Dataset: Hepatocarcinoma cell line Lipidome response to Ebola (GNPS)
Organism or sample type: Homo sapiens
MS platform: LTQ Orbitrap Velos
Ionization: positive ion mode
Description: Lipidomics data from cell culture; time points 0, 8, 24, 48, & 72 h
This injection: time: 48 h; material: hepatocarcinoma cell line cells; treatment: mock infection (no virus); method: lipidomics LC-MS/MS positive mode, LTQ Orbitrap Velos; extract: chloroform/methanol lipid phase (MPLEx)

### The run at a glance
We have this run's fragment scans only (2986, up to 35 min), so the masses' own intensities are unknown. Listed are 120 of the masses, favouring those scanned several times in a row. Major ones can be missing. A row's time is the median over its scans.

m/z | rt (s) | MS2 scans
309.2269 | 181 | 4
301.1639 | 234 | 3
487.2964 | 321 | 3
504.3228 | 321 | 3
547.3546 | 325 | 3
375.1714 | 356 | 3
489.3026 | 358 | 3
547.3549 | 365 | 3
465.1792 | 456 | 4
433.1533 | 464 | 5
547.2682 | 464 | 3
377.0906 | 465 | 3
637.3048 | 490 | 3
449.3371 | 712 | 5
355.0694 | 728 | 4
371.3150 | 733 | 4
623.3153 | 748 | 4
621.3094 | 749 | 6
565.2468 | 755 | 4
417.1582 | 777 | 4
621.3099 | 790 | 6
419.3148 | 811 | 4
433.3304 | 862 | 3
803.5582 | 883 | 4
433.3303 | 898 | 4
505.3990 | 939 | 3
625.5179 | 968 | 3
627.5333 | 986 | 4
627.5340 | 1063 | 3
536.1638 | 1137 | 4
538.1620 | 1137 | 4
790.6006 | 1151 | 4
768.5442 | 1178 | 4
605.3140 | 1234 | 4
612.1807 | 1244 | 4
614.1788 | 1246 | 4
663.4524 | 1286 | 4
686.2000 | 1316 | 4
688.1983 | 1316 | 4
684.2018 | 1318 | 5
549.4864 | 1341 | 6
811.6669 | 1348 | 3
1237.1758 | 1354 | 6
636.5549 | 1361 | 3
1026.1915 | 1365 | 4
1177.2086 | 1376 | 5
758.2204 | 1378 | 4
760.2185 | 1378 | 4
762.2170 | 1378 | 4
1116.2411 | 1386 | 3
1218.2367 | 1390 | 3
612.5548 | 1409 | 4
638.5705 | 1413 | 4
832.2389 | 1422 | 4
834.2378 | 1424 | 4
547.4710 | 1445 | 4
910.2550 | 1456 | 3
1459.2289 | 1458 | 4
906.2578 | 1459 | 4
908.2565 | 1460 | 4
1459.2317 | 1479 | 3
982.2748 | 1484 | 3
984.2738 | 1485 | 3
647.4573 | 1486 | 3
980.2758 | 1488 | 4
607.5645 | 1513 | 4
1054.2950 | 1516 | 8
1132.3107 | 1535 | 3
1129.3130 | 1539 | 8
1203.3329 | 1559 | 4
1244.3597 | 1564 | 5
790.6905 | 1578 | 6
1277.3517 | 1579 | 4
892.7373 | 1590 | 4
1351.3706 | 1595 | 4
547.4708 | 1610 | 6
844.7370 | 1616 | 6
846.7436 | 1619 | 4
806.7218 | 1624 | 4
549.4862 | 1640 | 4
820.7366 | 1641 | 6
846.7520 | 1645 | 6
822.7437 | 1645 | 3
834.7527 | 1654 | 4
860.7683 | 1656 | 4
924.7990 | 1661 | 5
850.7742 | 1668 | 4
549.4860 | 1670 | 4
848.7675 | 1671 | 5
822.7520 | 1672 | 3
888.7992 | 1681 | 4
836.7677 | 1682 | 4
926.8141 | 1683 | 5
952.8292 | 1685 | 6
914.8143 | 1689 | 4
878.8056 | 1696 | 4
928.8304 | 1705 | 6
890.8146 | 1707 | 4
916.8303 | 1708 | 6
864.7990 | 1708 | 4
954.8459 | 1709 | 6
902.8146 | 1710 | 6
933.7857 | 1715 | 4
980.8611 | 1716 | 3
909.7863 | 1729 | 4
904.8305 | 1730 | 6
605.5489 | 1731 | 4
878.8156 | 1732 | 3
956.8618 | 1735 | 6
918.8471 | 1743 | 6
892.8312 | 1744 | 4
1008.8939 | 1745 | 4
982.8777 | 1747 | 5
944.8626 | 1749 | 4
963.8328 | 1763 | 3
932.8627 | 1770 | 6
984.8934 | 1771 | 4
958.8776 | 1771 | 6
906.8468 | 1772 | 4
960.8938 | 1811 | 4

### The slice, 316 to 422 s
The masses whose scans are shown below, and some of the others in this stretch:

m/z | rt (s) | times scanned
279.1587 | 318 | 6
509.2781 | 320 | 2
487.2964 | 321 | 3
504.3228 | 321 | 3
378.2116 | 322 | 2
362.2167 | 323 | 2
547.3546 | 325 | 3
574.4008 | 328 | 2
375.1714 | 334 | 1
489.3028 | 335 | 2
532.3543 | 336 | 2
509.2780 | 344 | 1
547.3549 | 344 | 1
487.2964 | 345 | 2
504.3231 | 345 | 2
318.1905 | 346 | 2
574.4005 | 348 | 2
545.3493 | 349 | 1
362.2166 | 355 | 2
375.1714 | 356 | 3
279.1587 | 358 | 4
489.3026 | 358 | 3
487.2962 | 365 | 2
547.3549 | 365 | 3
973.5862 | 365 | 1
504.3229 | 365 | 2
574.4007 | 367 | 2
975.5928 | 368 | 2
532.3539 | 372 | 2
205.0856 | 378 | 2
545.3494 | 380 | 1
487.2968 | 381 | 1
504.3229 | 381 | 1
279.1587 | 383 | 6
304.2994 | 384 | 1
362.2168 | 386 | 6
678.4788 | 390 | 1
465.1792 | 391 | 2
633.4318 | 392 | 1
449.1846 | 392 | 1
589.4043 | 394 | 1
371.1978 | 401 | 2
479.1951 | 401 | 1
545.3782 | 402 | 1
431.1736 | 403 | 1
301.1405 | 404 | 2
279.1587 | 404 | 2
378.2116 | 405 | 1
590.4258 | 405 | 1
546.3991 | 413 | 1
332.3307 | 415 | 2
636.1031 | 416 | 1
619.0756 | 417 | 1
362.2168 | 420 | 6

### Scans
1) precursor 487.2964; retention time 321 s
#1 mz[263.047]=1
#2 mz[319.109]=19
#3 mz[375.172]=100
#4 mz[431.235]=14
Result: [M+H]+ of C29H43O4P; best candidate, uncertain: CC(C)(C)c1cc2c(c(C(C)(C)C)c1)OP(=O)(O)Oc1c(cc(C(C)(C)C)cc1C(C)(C)C)C2.
Possible structures for C29H43O4P [M+H]+ (probability): CC(C)(C)c1cc2c(c(C(C)(C)C)c1)OP(=O)(O)Oc1c(cc(C(C)(C)C)cc1C(C)(C)C)C2: 54%; CC(C)(C)c1ccc2c(C(C)(C)C)c1Cc1c(C(C)(C)C)ccc(c1C(C)(C)C)OP(=O)(O)O2: 4%; COP1(=O)Oc2c(cc(C(C)(C)C)cc2C(C)(C)C)-c2cc(C(C)(C)C)cc(C(C)(C)C)c2O1: 4%; CC(C)(C)c1cc2c(c(C(C)(C)C)c1)Cc1c(cc(C(C)(C)C)cc1C(C)(C)C)OP(=O)(O)O2: 4%; none of these: 34%
Peak assignments: m/z 319.109 C17H20O4P+; m/z 375.172 C21H28O4P+; m/z 431.235 C25H36O4P+ (loss of C4H8)

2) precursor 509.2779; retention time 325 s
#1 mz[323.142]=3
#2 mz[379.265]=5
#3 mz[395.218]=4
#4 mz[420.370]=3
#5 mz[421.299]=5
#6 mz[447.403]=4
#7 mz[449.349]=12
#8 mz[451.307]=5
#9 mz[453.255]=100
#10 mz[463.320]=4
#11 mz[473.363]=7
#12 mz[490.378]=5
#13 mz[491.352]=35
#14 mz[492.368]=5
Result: Appears at about the same time as scan 1, and together they fit one molecule, C29H43O4P, as [M+H]+ there and [M+Na]+ here. So this ion is probably C29H43NaO4P+.

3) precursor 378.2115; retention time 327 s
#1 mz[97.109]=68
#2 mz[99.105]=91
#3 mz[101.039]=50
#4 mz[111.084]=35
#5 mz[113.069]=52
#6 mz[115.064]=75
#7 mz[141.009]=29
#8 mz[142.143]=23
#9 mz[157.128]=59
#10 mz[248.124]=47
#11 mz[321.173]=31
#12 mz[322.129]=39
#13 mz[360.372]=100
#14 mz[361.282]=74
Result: Fragments with one fitting formula: 101.039 C8H5+. No confident formula. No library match.

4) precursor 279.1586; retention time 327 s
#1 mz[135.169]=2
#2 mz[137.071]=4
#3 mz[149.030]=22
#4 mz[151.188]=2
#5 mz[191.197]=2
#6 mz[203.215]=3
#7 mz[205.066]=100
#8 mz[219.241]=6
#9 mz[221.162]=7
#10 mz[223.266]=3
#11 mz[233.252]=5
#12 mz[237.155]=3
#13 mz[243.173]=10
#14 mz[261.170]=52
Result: Tentative composition C16H23O4+. A better scan would help confirm this. Much of the strong signal is not assigned to this ion.

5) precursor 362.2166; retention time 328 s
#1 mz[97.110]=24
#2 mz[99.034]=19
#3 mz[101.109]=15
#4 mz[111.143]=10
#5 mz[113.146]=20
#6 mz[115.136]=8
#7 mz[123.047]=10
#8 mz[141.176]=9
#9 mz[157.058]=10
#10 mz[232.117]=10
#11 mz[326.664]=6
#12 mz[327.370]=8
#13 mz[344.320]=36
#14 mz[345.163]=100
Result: Composition C17H32NO7+; not identified further. A better scan would help confirm this. Much of the strong signal is not assigned to this ion.

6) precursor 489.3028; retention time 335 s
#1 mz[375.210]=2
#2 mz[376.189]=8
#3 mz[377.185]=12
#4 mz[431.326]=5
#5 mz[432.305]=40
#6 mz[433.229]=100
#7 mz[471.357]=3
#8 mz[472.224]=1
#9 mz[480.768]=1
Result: Tentative composition C29H44O4P+. What was isolated is the M+2 isotope of that ion.

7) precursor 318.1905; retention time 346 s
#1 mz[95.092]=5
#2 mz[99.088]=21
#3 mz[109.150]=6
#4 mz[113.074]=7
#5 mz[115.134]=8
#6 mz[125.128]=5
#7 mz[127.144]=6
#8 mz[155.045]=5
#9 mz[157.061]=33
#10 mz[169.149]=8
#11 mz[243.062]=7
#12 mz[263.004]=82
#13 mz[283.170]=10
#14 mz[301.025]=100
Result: Composition C15H28NO6+; not identified further. A better scan would help confirm this. Much of the strong signal is not assigned to this ion.

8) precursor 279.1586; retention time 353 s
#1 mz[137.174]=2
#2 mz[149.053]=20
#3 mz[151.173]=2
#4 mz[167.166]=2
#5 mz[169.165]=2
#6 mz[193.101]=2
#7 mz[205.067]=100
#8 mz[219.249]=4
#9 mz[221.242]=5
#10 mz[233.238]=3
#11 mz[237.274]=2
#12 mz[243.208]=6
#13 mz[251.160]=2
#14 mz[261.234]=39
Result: Tentative composition C16H23O4+. A better scan would help confirm this. Much of the strong signal is not assigned to this ion.

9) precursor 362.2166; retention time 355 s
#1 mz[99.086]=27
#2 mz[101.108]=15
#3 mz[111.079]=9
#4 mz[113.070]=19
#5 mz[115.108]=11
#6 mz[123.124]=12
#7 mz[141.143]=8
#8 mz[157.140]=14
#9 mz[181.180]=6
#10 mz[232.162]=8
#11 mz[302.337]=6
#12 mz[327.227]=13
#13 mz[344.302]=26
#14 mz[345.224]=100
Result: Composition C17H32NO7+; not identified further. A better scan would help confirm this. Much of the strong signal is not assigned to this ion.

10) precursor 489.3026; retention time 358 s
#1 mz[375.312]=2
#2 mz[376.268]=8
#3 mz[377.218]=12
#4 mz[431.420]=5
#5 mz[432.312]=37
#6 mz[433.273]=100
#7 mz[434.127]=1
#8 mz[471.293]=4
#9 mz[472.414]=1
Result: Tentative composition C29H44O4P+. What was isolated is the M+2 isotope of that ion.

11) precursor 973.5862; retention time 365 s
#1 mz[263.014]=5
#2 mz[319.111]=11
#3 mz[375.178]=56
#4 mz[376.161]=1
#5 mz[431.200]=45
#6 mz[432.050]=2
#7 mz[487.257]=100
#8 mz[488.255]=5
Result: Tentative composition C58H87O8P2+. A better scan would help confirm this.
Peak assignments: m/z 319.111 C24H15O+; m/z 431.200 C31H27O2+; m/z 487.257 C21H45O8P2+

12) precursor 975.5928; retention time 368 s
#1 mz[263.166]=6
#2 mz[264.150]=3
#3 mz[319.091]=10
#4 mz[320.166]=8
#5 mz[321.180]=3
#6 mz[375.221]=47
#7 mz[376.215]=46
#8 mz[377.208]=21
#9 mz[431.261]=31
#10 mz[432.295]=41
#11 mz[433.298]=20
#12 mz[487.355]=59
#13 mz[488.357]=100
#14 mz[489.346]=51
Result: Tentative composition C58H87O8P2+. What was isolated is the M+2 isotope of that ion.

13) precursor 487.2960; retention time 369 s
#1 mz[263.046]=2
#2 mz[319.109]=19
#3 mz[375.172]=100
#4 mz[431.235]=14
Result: [M+H]+ of C29H43O4P; best candidate, uncertain: CC(C)(C)c1cc2c(c(C(C)(C)C)c1)OP(=O)(O)Oc1c(cc(C(C)(C)C)cc1C(C)(C)C)C2. Likely class: Organic phosphoric acids and derivatives.
Possible structures for C29H43O4P [M+H]+ (probability): CC(C)(C)c1cc2c(c(C(C)(C)C)c1)OP(=O)(O)Oc1c(cc(C(C)(C)C)cc1C(C)(C)C)C2: 54%; CC(C)(C)c1ccc2c(C(C)(C)C)c1Cc1c(C(C)(C)C)ccc(c1C(C)(C)C)OP(=O)(O)O2: 4%; COP1(=O)Oc2c(cc(C(C)(C)C)cc2C(C)(C)C)-c2cc(C(C)(C)C)cc(C(C)(C)C)c2O1: 4%; CC(C)(C)c1cc2c(c(C(C)(C)C)c1)Cc1c(cc(C(C)(C)C)cc1C(C)(C)C)OP(=O)(O)O2: 4%; none of these: 34%
Peak assignments: m/z 319.109 C17H20O4P+; m/z 375.172 C21H28O4P+; m/z 431.235 C25H36O4P+ (loss of C4H8)

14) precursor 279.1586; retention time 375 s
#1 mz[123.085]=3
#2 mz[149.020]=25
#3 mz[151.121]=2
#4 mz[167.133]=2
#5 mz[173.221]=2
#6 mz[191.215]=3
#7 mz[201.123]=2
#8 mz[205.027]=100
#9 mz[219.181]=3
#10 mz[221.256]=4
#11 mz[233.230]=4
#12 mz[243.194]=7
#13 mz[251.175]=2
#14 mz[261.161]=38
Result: Composition C16H23O4+; not identified further. A better scan would help confirm this. Much of the strong signal is not assigned to this ion.

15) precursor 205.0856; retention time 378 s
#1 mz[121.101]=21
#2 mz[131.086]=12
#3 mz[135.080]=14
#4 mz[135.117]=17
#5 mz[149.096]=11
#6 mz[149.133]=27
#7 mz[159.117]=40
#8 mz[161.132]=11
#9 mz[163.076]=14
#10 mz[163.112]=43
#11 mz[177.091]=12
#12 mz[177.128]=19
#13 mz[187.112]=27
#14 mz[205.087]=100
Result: Tentative composition C12H13O3+. A better scan would help confirm this.

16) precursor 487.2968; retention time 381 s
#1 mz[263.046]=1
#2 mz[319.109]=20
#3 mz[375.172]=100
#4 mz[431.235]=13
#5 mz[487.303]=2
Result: [M+H]+ of C29H43O4P; best candidate, uncertain: CC(C)(C)c1cc2c(c(C(C)(C)C)c1)OP(=O)(O)Oc1c(cc(C(C)(C)C)cc1C(C)(C)C)C2.
Possible structures for C29H43O4P [M+H]+ (probability): CC(C)(C)c1cc2c(c(C(C)(C)C)c1)OP(=O)(O)Oc1c(cc(C(C)(C)C)cc1C(C)(C)C)C2: 54%; CC(C)(C)c1ccc2c(C(C)(C)C)c1Cc1c(C(C)(C)C)ccc(c1C(C)(C)C)OP(=O)(O)O2: 4%; COP1(=O)Oc2c(cc(C(C)(C)C)cc2C(C)(C)C)-c2cc(C(C)(C)C)cc(C(C)(C)C)c2O1: 4%; CC(C)(C)c1cc2c(c(C(C)(C)C)c1)Cc1c(cc(C(C)(C)C)cc1C(C)(C)C)OP(=O)(O)O2: 4%; none of these: 34%
Peak assignments: m/z 319.109 C17H20O4P+; m/z 375.172 C21H28O4P+; m/z 431.235 C25H36O4P+ (loss of C4H8); m/z 487.303 precursor

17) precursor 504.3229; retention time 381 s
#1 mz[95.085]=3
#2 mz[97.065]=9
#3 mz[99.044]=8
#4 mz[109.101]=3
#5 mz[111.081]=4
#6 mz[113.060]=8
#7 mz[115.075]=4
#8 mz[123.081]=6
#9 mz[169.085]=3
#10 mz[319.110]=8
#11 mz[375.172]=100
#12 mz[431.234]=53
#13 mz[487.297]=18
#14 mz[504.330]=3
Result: Appears at about the same time as scan 16, and the two masses fit one molecule, C29H43O4P, as [M+H]+ there and [M+NH4]+ here. So this ion is probably C29H47NO4P+.
Possible structures for C29H43O4P [M+NH4]+ (probability): CC(C)(C)c1cc2c(c(C(C)(C)C)c1)OP(=O)(O)Oc1c(cc(C(C)(C)C)cc1C(C)(C)C)C2: 47%; none of these: 53%
Peak assignments: m/z 97.065 C6H9O+; m/z 111.081 C7H11O+; m/z 123.081 C8H11O+; m/z 319.110 C17H20O4P+; m/z 375.172 C21H28O4P+; m/z 431.234 C25H36O4P+ (loss of C4H11N); m/z 487.297 C29H44O4P+ (loss of NH3); m/z 504.330 precursor

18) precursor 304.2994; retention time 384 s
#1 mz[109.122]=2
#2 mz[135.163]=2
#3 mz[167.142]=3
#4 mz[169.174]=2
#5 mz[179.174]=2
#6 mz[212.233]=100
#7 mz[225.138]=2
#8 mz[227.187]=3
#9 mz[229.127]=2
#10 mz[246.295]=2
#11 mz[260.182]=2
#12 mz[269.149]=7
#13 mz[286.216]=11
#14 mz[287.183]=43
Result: Tentative composition C21H38N+. Much of the strong signal is not assigned to this ion.

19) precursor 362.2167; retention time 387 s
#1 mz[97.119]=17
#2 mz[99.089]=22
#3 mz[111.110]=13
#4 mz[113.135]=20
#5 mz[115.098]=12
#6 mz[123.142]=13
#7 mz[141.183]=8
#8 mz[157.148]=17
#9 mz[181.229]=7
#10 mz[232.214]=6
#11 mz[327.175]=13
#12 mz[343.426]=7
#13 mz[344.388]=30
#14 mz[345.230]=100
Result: Composition C17H32NO7+; not identified further. A better scan would help confirm this. Much of the strong signal is not assigned to this ion.

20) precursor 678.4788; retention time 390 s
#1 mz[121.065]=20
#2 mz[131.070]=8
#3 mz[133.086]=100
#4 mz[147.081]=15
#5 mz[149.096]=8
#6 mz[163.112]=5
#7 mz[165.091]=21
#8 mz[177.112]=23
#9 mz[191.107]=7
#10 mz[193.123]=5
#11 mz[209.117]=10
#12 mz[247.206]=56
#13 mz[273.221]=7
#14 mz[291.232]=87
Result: Tentatively CCCCCCCCCc1ccc(OCCOCCOCCOCCOCCOCCOCCOCCOCCOCCO)cc1 or a related isomer (C35H64O11, [M+NH4]+). Likely class: Phenol ethers.
Possible structures for C35H64O11 [M+NH4]+ (probability): CCCCCCCCCc1ccc(OCCOCCOCCOCCOCCOCCOCCOCCOCCOCCO)cc1: 34%; CC(C)CC(C)CC(C)c1ccc(OCCOCCOCCOCCOCCOCCOCCOCCOCCOCCO)cc1: 6%; CCC(C)CCC(CC)c1ccc(OCCOCCOCCOCCOCCOCCOCCOCCOCCOCCO)cc1: 6%; CCCCCCC(C)(C)c1ccc(OCCOCCOCCOCCOCCOCCOCCOCCOCCOCCO)cc1: 4%; CC(C)CCCCCCc1ccc(OCCOCCOCCOCCOCCOCCOCCOCCOCCOCCO)cc1: 3%; none of these: 47%
Peak assignments: m/z 121.065 C8H9O+; m/z 131.070 C6H11O3+; m/z 133.086 C6H13O3+; m/z 147.081 C10H11O+; m/z 149.096 C10H13O+; m/z 163.112 C11H15O+; m/z 165.091 C10H13O2+; m/z 177.112 C8H17O4+; m/z 191.107 C12H15O2+; m/z 193.123 C12H17O2+; m/z 209.117 C12H17O3+; m/z 247.206 C17H27O+; m/z 273.221 C19H29O+; m/z 291.232 C19H31O2+

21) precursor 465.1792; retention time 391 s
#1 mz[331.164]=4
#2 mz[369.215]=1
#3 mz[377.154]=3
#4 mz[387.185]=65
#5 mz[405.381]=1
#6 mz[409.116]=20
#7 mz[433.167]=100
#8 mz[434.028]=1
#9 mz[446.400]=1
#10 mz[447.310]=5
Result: Ranked ion formulas (unconfirmed): C21H29N4O6S+ 0.31. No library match.

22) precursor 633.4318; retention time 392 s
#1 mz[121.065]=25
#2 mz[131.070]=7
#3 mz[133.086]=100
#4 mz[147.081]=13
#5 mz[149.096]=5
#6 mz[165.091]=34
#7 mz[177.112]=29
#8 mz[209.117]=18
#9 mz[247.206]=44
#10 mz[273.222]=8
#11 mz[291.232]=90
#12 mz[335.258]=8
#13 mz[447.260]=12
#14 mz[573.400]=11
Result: Tentative composition C32H61N2O10+.
Possible structures for C32H57NO10 [M+NH4]+ (probability): CCCCCCCCCc1ccc(OCCOCCOCCOCCOCCOCCOCCOCCOC(N)=O)cc1 (in silico): 18%; none of these: 82%
Peak assignments: m/z 121.065 C8H9O+; m/z 131.070 C6H11O3+; m/z 133.086 C6H13O3+; m/z 147.081 C10H11O+; m/z 149.096 C10H13O+; m/z 165.091 C10H13O2+; m/z 177.112 C8H17O4+; m/z 209.117 C12H17O3+; m/z 247.206 C17H27O+; m/z 273.222 C19H29O+; m/z 291.232 C19H31O2+; m/z 335.258 C21H35O3+; m/z 447.260 C22H39O9+; m/z 573.400 C31H57O9+ (loss of CH4N2O)

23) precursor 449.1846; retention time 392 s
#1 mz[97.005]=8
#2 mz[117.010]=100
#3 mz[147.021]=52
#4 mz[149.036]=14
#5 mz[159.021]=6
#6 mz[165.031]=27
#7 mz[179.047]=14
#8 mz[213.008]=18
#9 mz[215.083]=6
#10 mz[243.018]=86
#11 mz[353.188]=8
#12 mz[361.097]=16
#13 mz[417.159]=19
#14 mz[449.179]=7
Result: Tentative composition C20H35O7P2+.
Peak assignments: m/z 97.005 CH6O3P+; m/z 147.021 C5H8O3P+; m/z 149.036 C5H10O3P+; m/z 159.021 C6H8O3P+; m/z 165.031 C5H10O4P+; m/z 179.047 C6H12O4P+; m/z 213.008 C5H11O5P2+; m/z 215.083 C10H16O3P+; m/z 243.018 C6H13O6P2+; m/z 353.188 C19H30O4P+ (loss of CH5O3P); m/z 361.097 C15H23O6P2+ (loss of C5H12O); m/z 417.159 C19H31O6P2+ (loss of CH4O)

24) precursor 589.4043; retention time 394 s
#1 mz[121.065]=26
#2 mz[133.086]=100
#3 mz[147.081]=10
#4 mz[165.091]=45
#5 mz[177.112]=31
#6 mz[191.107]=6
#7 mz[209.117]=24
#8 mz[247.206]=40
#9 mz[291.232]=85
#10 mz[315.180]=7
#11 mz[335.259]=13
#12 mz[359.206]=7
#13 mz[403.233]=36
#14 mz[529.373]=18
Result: Ion C30H57N2O9+, likely [M+NH4]+ of C30H53NO9; structure open.
Possible structures for C30H53NO9 [M+NH4]+ (probability): CCCCCCCCCc1ccc(OCCOCCOCCOCCOCCOCCOCCOC(N)=O)cc1 (in silico): 11%; none of these: 89%
Peak assignments: m/z 121.065 C8H9O+; m/z 133.086 C6H13O3+; m/z 147.081 C10H11O+; m/z 165.091 C10H13O2+; m/z 177.112 C8H17O4+; m/z 191.107 C12H15O2+; m/z 209.117 C12H17O3+; m/z 247.206 C17H27O+; m/z 291.232 C19H31O2+; m/z 315.180 C16H27O6+; m/z 335.259 C21H35O3+; m/z 359.206 C18H31O7+; m/z 403.233 C20H35O8+; m/z 529.373 C29H53O8+ (loss of CH4N2O)

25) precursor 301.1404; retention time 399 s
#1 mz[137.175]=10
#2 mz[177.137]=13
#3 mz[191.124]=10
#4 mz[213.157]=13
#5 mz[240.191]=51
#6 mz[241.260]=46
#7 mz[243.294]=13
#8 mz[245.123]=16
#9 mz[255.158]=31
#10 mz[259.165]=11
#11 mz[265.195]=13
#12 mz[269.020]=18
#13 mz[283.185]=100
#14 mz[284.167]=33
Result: Tentative composition C16H22NaO4+. A better scan would help confirm this. Much of the strong signal is not assigned to this ion.

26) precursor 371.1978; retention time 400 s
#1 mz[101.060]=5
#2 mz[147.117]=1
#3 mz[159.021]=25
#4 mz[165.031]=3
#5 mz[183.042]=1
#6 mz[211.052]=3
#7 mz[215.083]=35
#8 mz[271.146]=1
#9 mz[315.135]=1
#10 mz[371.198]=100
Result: Likely metal adduct ion.

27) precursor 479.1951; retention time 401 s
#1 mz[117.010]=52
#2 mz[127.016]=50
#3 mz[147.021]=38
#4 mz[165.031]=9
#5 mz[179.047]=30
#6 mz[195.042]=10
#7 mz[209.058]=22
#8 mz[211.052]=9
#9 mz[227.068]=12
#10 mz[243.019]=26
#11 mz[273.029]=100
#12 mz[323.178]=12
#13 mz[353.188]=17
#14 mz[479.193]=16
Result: Ion C21H37O8P2+, likely [M+H]+ of C21H36O8P2; structure open.
Possible structures for C21H36O8P2 [M+H]+ (probability): COP(=O)(OC)OCC1(CO)COP(Oc2ccc(C(C)(C)C)cc2C(C)(C)C)OC1 (in silico): 13%; none of these: 87%
Peak assignments: m/z 127.016 C2H8O4P+; m/z 147.021 C5H8O3P+; m/z 165.031 C5H10O4P+; m/z 179.047 C6H12O4P+; m/z 195.042 C6H12O5P+; m/z 209.058 C7H14O5P+; m/z 211.052 C10H12O3P+; m/z 243.019 C6H13O6P2+; m/z 273.029 C7H15O7P2+; m/z 323.178 C18H28O3P+; m/z 353.188 C19H30O4P+; m/z 479.193 precursor

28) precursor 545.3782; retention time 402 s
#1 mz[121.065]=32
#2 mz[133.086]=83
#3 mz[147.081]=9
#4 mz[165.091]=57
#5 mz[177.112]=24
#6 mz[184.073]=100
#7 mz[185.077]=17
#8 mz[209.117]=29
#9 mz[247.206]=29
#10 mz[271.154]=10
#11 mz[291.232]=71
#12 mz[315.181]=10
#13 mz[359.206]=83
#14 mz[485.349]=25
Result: Fragments with one fitting formula: 133.086 C6H13O3+, 121.065 C8H9O+. Often a marker: 133.086 (polyethylene glycol unit); isomers are possible. No confident formula. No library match.

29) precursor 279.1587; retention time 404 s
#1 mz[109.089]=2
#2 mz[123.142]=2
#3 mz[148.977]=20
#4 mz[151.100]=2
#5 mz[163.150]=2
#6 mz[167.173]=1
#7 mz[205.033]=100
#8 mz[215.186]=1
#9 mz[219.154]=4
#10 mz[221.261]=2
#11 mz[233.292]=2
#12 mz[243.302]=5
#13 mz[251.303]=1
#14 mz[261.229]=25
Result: Composition C16H23O4+; not identified further. A better scan would help confirm this. Much of the strong signal is not assigned to this ion.

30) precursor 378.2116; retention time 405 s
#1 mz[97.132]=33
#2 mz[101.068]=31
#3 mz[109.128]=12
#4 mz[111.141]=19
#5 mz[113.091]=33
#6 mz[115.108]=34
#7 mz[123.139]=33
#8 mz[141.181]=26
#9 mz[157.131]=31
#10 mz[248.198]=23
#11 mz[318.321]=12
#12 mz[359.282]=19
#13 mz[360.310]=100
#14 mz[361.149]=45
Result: Tentative composition C17H32NO8+. A better scan would help confirm this. Much of the strong signal is not assigned to this ion.

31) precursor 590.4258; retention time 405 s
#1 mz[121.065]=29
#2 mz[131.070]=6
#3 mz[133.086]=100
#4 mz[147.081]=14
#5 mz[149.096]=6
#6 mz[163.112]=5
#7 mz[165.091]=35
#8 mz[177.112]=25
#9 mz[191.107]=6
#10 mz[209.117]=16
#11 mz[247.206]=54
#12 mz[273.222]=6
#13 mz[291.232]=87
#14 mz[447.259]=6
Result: Tentatively CCCCCCCCCc1ccc(OCCOCCOCCOCCOCCOCCOCCOCCO)cc1 or a related isomer (C31H56O9, [M+NH4]+).
Possible structures for C31H56O9 [M+NH4]+ (probability): CCCCCCCCCc1ccc(OCCOCCOCCOCCOCCOCCOCCOCCO)cc1: 32%; CCCCCCC(C)(C)c1ccc(OCCOCCOCCOCCOCCOCCOCCOCCO)cc1: 6%; CCC(C)CCC(CC)c1ccc(OCCOCCOCCOCCOCCOCCOCCOCCO)cc1: 4%; CCCCC(CCCC)c1ccc(OCCOCCOCCOCCOCCOCCOCCOCCO)cc1: 4%; CCCCCC(C)(CC)c1ccc(OCCOCCOCCOCCOCCOCCOCCOCCO)cc1: 3%; none of these: 51%
Peak assignments: m/z 121.065 C8H9O+; m/z 131.070 C6H11O3+; m/z 147.081 C10H11O+; m/z 149.096 C10H13O+; m/z 163.112 C11H15O+; m/z 165.091 C10H13O2+; m/z 191.107 C12H15O2+; m/z 209.117 C12H17O3+; m/z 247.206 C17H27O+; m/z 273.222 C19H29O+; m/z 291.232 C19H31O2+; m/z 447.259 C22H39O9+

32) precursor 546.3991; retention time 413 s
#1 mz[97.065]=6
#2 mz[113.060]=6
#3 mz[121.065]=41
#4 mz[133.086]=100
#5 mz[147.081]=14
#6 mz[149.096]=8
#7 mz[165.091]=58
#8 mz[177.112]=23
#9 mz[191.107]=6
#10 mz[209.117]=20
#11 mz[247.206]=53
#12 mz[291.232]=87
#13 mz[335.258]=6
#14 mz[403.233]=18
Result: Tentatively CCCCCCCCCc1ccc(OCCOCCOCCOCCOCCOCCOCCO)cc1 or a related isomer (C29H52O8, [M+NH4]+).
Possible structures for C29H52O8 [M+NH4]+ (probability): CCCCCCCCCc1ccc(OCCOCCOCCOCCOCCOCCOCCO)cc1: 21%; CCCCCCC(C)(C)c1ccc(OCCOCCOCCOCCOCCOCCOCCO)cc1: 17%; none of these: 62%
Peak assignments: m/z 97.065 C6H9O+; m/z 113.060 C6H9O2+; m/z 121.065 C8H9O+; m/z 147.081 C10H11O+; m/z 149.096 C10H13O+; m/z 165.091 C10H13O2+; m/z 191.107 C12H15O2+; m/z 209.117 C12H17O3+; m/z 247.206 C17H27O+; m/z 291.232 C19H31O2+; m/z 403.233 C20H35O8+

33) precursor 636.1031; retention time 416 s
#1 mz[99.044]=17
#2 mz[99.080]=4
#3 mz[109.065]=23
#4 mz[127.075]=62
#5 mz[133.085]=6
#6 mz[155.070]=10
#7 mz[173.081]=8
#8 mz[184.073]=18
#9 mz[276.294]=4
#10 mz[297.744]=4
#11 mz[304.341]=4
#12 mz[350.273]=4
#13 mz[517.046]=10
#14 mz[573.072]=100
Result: Fragments with one fitting formula: 173.081 C8H13O4+, 155.070 C8H11O3+, 127.075 C7H11O2+, 109.065 C7H9O+, 99.044 C5H7O2+. No confident formula. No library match.

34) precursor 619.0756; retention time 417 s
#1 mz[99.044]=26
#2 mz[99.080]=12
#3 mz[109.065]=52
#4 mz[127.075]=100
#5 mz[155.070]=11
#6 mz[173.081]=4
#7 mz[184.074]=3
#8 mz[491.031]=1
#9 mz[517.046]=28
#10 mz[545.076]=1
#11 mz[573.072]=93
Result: Losses from the precursor: CH2O2 to 573.072. Ranked ion formulas (unconfirmed): C23H23O20+ 0.89. If right, neutral C23H22O20, [M+H]+. If C23H23O20+: assigned product ions: 573.072 C22H21O18+, 517.046 C19H17O17+, 155.070 C8H11O3+, 127.075 C7H11O2+, 109.065 C7H9O+, 99.080 C6H11O+, 99.044 C5H7O2+. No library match.

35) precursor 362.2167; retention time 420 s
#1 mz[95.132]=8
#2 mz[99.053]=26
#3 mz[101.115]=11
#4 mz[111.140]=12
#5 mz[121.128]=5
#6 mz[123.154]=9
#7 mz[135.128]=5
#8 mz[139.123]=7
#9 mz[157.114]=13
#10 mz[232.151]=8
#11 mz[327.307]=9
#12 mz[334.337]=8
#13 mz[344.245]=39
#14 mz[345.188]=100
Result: Composition C17H32NO7+; not identified further. A better scan would help confirm this.

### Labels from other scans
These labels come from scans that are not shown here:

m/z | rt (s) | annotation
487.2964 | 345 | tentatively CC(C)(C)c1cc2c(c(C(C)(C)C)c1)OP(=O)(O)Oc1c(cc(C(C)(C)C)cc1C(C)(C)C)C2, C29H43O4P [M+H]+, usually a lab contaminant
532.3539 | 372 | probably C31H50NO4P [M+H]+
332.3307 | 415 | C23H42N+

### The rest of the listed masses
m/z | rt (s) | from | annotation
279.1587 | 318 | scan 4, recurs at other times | tentatively C16H23O4+ (the spectrum may be mixed) (perhaps background, or a peak's tail)
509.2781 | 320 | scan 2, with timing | probably [M+Na]+ of the molecule that gives 487.2964 (C29H43O4P), usually a lab contaminant
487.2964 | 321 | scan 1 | tentatively CC(C)(C)c1cc2c(c(C(C)(C)C)c1)OP(=O)(O)Oc1c(cc(C(C)(C)C)cc1C(C)(C)C)C2, C29H43O4P [M+H]+, usually a lab contaminant
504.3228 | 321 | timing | probably [M+NH4]+ of the molecule that gives 487.2964 (C29H43O4P), usually a lab contaminant
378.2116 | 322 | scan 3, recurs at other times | unassigned (perhaps background, or a peak's tail)
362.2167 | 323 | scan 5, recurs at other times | probably C17H32NO7+ (the spectrum may be mixed) (perhaps background, or a peak's tail)
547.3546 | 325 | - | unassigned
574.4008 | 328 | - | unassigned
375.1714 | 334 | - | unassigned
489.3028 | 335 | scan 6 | perhaps an isotope peak of C29H44O4P+
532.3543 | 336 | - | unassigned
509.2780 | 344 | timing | probably [M+Na]+ of the molecule that gives 487.2964 (C29H43O4P), usually a lab contaminant
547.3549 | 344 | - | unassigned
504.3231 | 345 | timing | probably [M+NH4]+ of the molecule that gives 487.2964 (C29H43O4P), usually a lab contaminant
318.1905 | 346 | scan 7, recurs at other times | probably C15H28NO6+ (the spectrum may be mixed) (perhaps background, or a peak's tail)
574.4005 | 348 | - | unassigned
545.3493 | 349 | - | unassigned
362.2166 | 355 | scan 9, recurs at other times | probably C17H32NO7+ (the spectrum may be mixed) (perhaps background, or a peak's tail)
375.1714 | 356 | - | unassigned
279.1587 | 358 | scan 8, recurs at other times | tentatively C16H23O4+ (the spectrum may be mixed) (perhaps background, or a peak's tail)
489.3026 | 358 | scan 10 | perhaps an isotope peak of C29H44O4P+
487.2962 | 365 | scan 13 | tentatively CC(C)(C)c1cc2c(c(C(C)(C)C)c1)OP(=O)(O)Oc1c(cc(C(C)(C)C)cc1C(C)(C)C)C2, C29H43O4P [M+H]+, usually a lab contaminant
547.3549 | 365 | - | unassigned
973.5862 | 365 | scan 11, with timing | probably [2M+H]+ of the molecule that gives 487.2962 (C29H43O4P), usually a lab contaminant
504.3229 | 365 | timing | probably [M+NH4]+ of the molecule that gives 487.2962 (C29H43O4P), usually a lab contaminant
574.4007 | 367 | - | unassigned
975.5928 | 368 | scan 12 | perhaps an isotope peak of C58H87O8P2+
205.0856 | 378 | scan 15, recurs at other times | tentatively C12H13O3+ (perhaps background, or a peak's tail)
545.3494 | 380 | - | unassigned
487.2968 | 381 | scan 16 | tentatively CC(C)(C)c1cc2c(c(C(C)(C)C)c1)OP(=O)(O)Oc1c(cc(C(C)(C)C)cc1C(C)(C)C)C2, C29H43O4P [M+H]+, usually a lab contaminant
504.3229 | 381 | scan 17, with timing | probably [M+NH4]+ of the molecule that gives 487.2968 (C29H43O4P), usually a lab contaminant
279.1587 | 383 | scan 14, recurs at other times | probably C16H23O4+ (the spectrum may be mixed) (perhaps background, or a peak's tail)
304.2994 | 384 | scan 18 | tentatively C21H38N+ (the spectrum may be mixed)
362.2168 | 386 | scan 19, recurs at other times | probably C17H32NO7+ (the spectrum may be mixed) (perhaps background, or a peak's tail)
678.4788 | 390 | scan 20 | tentatively CCCCCCCCCc1ccc(OCCOCCOCCOCCOCCOCCOCCOCCOCCOCCO)cc1 or an isomer, C35H64O11 [M+NH4]+, usually a lab contaminant
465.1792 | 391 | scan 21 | unassigned
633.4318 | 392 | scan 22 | tentatively C32H61N2O10+
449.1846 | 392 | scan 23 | tentatively C20H35O7P2+
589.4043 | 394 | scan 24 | probably C30H53NO9 [M+NH4]+
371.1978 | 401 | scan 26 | probably a metal adduct ion
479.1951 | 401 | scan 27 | probably C21H36O8P2 [M+H]+
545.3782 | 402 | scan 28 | unassigned
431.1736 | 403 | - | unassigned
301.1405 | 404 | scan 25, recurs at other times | tentatively C16H22NaO4+ (the spectrum may be mixed) (perhaps background, or a peak's tail)
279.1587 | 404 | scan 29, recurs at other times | probably C16H23O4+ (the spectrum may be mixed) (perhaps background, or a peak's tail)
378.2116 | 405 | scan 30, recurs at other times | tentatively C17H32NO8+ (the spectrum may be mixed) (perhaps background, or a peak's tail)
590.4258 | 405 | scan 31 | tentatively CCCCCCCCCc1ccc(OCCOCCOCCOCCOCCOCCOCCOCCO)cc1 or an isomer, C31H56O9 [M+NH4]+, usually a lab contaminant
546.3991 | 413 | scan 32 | tentatively CCCCCCCCCc1ccc(OCCOCCOCCOCCOCCOCCOCCO)cc1 or an isomer, C29H52O8 [M+NH4]+, usually a lab contaminant
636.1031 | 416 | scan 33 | unassigned
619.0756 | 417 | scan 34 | unassigned
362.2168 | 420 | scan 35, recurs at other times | probably C17H32NO7+ (perhaps background, or a peak's tail)

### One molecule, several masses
- At 321 s, 3 masses probably come from one molecule, tentatively CC(C)(C)c1cc2c(c(C(C)(C)C)c1)OP(=O)(O)Oc1c(cc(C(C)(C)C)cc1C(C)(C)C)C2 (C29H43O4P), usually a lab contaminant: 487.2964 [M+H]+, 509.2781 [M+Na]+ and 504.3228 [M+NH4]+.
- At 345 s, 3 masses probably come from one molecule, tentatively CC(C)(C)c1cc2c(c(C(C)(C)C)c1)OP(=O)(O)Oc1c(cc(C(C)(C)C)cc1C(C)(C)C)C2 (C29H43O4P), usually a lab contaminant: 487.2964 [M+H]+, 509.2780 [M+Na]+ and 504.3231 [M+NH4]+.
- At 365 s, 3 masses probably come from one molecule, tentatively CC(C)(C)c1cc2c(c(C(C)(C)C)c1)OP(=O)(O)Oc1c(cc(C(C)(C)C)cc1C(C)(C)C)C2 (C29H43O4P), usually a lab contaminant: 487.2962 [M+H]+, 504.3229 [M+NH4]+ and 973.5862 [2M+H]+.
- At 381 s, 2 masses probably come from one molecule, tentatively CC(C)(C)c1cc2c(c(C(C)(C)C)c1)OP(=O)(O)Oc1c(cc(C(C)(C)C)cc1C(C)(C)C)C2 (C29H43O4P), usually a lab contaminant: 487.2968 [M+H]+ and 504.3229 [M+NH4]+.